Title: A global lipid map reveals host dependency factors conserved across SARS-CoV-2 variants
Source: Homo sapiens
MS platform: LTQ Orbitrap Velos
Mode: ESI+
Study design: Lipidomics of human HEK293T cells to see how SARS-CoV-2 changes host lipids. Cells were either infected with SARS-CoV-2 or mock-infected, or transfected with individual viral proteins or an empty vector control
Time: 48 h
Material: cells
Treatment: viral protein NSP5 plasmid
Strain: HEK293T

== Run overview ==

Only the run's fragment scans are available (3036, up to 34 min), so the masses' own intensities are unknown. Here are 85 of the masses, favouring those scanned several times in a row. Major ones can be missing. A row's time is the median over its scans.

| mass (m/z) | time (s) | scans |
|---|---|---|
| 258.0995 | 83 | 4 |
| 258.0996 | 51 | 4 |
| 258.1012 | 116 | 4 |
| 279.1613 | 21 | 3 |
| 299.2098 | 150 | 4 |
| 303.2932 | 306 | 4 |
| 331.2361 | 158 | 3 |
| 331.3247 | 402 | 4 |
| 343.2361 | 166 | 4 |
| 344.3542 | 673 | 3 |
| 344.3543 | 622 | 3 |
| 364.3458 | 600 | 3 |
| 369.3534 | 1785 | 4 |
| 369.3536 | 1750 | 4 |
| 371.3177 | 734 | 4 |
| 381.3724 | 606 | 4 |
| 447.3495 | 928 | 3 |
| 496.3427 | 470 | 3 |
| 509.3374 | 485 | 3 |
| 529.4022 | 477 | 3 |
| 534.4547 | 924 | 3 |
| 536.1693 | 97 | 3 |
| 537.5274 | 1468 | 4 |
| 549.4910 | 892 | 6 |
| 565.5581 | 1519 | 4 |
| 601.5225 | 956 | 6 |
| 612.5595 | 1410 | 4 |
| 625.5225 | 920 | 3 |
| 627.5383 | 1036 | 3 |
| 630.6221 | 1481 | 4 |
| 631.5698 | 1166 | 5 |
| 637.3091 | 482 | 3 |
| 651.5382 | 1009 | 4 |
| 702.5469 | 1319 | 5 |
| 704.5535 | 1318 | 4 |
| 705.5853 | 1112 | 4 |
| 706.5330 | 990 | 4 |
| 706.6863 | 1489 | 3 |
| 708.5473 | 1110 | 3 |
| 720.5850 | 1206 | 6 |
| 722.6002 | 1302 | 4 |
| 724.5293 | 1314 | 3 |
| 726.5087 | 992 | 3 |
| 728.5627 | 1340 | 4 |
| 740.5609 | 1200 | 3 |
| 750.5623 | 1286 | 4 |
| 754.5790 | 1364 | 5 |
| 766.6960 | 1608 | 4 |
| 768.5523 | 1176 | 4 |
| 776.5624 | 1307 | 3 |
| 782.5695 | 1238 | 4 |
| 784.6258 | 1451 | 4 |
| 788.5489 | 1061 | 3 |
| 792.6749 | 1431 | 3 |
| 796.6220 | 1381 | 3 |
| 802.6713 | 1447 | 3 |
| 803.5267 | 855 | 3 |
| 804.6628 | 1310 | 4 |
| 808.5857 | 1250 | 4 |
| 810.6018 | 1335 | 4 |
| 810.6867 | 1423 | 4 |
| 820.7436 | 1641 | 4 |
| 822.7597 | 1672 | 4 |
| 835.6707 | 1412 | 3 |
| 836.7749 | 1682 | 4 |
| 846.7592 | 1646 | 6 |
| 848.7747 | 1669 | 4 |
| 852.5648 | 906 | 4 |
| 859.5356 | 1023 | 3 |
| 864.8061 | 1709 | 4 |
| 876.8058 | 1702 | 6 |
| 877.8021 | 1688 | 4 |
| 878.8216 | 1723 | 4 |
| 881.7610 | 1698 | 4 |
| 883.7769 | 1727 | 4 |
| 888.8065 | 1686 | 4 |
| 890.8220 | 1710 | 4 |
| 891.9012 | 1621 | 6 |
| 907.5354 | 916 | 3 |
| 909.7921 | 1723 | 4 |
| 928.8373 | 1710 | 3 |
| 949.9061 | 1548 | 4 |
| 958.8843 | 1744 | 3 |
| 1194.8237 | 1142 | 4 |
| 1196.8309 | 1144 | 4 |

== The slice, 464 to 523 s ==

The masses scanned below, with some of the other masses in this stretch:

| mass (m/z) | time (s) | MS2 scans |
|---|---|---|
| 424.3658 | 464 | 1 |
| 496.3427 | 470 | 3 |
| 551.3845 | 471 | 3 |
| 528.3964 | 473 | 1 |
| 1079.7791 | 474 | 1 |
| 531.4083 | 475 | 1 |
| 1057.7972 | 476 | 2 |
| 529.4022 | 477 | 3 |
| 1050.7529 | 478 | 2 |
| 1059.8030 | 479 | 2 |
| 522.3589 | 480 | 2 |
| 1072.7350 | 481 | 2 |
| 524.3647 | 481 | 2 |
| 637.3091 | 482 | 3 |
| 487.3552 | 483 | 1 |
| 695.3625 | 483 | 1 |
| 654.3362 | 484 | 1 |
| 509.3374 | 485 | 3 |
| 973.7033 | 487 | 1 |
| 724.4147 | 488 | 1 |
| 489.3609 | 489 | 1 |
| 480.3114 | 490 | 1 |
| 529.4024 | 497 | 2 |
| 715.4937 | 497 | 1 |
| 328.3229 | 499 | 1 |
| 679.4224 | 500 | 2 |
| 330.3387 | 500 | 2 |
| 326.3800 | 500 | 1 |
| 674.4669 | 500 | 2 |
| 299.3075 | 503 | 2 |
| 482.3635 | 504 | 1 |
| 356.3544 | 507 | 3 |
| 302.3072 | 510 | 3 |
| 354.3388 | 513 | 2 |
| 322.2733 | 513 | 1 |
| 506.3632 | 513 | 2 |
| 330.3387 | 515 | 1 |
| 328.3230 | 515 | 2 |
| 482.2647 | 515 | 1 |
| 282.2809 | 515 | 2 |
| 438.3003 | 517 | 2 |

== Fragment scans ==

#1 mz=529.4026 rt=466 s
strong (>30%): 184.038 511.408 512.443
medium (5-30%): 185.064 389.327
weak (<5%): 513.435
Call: Composition C32H53N2O4+; not identified further. This scan alone may not settle the call. Some main peaks are unassigned, so the spectrum may be mixed.

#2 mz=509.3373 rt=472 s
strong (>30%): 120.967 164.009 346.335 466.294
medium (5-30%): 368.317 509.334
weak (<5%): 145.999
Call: Mass differences fit C2H8NO4P to 368.317. Candidate ion formulas, none certain: C29H46N2NaO4+ 0.08. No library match.

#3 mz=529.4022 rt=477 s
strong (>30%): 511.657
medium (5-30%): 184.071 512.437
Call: Composition C32H53N2O4+; not identified further. This scan alone may not settle the call. Some main peaks are unassigned, so the spectrum may be mixed.

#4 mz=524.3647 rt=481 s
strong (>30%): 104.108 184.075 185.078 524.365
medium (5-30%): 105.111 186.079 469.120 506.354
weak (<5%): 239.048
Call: Composition C26H53NO7P+; not identified further. The selected precursor is its M+2 isotope peak.

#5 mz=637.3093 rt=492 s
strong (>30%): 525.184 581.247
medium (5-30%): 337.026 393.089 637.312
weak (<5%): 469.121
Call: Mass differences fit C4H8 to 581.247. Candidate ion formulas, none certain: C29H49O15+ 0.76. The first would be C29H48O15 as [M+H]+. If C29H49O15+: assigned ions: 581.247 C25H41O15+, 525.184 C21H33O15+, 393.089 C11H21O15+. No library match.

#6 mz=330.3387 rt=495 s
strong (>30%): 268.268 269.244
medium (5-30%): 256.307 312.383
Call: Tentative composition C20H44NO2+. Some main peaks are unassigned, so the spectrum may be mixed.

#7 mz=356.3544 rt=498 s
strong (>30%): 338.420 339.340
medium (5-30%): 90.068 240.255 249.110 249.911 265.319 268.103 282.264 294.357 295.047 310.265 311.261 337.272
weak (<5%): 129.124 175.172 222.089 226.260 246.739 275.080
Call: Tentative composition C22H46NO2+. Some main peaks are unassigned, so the spectrum may be mixed.

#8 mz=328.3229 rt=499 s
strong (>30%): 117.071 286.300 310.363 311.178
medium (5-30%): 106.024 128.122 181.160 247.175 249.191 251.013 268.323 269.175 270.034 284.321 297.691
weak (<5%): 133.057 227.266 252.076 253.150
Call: Composition C20H42NO2+; not identified further. Some main peaks are unassigned, so the spectrum may be mixed.

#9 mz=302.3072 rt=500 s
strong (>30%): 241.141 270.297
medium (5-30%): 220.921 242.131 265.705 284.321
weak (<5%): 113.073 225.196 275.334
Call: Tentative composition C18H40NO2+. Some main peaks are unassigned, so the spectrum may be mixed.

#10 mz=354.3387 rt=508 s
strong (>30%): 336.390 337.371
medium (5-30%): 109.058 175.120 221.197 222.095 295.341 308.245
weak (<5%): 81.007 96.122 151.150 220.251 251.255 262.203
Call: Tentative composition C22H44NO2+. Some main peaks are unassigned, so the spectrum may be mixed.

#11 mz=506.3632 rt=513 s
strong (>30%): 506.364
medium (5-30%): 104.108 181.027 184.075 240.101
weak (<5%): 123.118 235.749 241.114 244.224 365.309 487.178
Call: Ion C26H53NO6P+, likely [M+H]+ of C26H52NO6P; structure open.
Peak formulas, by exact mass: 104.108 C5H14NO+; 123.118 C9H15+; 181.027 C5H10O5P+; 184.075 C5H15NO4P+; 240.101 C8H19NO5P+; 506.364 C26H53NO6P+ (precursor)

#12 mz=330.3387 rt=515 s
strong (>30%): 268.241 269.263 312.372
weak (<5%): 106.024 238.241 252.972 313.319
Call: Composition C20H44NO2+; not identified further. This scan alone may not settle the call. Some main peaks are unassigned, so the spectrum may be mixed.

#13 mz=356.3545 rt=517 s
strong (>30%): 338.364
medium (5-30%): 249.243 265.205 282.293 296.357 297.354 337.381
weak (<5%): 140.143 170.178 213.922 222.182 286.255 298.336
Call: Tentative composition C22H46NO2+. Some main peaks are unassigned, so the spectrum may be mixed.

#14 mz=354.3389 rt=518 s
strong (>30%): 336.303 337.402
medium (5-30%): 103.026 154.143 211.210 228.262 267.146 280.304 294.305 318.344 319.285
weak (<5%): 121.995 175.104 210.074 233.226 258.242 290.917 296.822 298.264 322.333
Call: Tentative composition C22H44NO2+.

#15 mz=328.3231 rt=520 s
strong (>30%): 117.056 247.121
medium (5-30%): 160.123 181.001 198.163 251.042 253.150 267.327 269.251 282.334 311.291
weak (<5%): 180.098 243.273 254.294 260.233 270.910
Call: Tentative composition C20H42NO2+.

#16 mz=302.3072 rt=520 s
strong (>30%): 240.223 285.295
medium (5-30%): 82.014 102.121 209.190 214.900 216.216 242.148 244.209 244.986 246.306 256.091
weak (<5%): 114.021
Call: Composition C18H40NO2+; not identified further. Some main peaks are unassigned, so the spectrum may be mixed.

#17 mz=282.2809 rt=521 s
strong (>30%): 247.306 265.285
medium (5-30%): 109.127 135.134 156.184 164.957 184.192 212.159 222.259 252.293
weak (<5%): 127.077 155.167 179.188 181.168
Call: Composition C18H36NO+; not identified further. This scan alone may not settle the call. Some main peaks are unassigned, so the spectrum may be mixed.

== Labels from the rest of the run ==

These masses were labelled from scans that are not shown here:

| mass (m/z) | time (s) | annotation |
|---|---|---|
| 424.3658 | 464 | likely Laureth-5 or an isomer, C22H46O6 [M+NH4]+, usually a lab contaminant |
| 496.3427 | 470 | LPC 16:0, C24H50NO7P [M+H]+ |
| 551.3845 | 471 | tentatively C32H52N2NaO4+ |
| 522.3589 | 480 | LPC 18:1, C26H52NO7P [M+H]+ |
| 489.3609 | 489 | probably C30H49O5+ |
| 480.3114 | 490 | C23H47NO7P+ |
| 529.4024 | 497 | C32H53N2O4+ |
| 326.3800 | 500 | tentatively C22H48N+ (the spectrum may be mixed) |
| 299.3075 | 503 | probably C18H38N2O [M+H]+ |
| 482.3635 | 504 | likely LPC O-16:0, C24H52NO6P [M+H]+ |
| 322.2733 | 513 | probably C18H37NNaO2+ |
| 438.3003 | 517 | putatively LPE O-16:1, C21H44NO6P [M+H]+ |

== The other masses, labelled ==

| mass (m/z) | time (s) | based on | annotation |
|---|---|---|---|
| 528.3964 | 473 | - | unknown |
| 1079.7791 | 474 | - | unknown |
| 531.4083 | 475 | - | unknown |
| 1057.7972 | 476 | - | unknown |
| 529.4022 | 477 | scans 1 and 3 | probably C32H53N2O4+ (the spectrum may be mixed) |
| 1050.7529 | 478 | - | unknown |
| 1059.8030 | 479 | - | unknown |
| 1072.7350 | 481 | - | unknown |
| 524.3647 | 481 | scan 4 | perhaps an isotope peak of C26H53NO7P+ |
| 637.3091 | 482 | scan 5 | unknown |
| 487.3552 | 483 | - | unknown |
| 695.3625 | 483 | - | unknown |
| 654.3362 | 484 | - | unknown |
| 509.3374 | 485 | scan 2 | unknown |
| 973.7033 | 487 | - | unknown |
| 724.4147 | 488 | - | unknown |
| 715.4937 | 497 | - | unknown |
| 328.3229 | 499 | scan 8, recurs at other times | probably C20H42NO2+ (the spectrum may be mixed) (perhaps background, or a peak's tail) |
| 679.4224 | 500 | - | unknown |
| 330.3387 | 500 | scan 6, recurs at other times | tentatively C20H44NO2+ (the spectrum may be mixed) (perhaps background, or a peak's tail) |
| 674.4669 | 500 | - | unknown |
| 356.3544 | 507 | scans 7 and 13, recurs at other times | tentatively C22H46NO2+ (the spectrum may be mixed) (perhaps background, or a peak's tail) |
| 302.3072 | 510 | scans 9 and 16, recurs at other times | tentatively C18H40NO2+ (the spectrum may be mixed) (perhaps background, or a peak's tail) |
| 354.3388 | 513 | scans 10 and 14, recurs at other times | tentatively C22H44NO2+ (the spectrum may be mixed) (perhaps background, or a peak's tail) |
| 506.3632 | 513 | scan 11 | probably C26H52NO6P [M+H]+ |
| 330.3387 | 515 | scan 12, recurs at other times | probably C20H44NO2+ (the spectrum may be mixed) (perhaps background, or a peak's tail) |
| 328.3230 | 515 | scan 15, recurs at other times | tentatively C20H42NO2+ (perhaps background, or a peak's tail) |
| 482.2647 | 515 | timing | probably [M+2Na-H]+ of the molecule that gives 438.3003 (putatively LPE O-16:1) |
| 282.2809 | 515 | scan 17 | probably C18H36NO+ (the spectrum may be mixed) |

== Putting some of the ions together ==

- At 517 s, 2 masses probably come from one molecule, putatively LPE O-16:1 (C21H44NO6P): 438.3003 [M+H]+ and 482.2647 [M+2Na-H]+.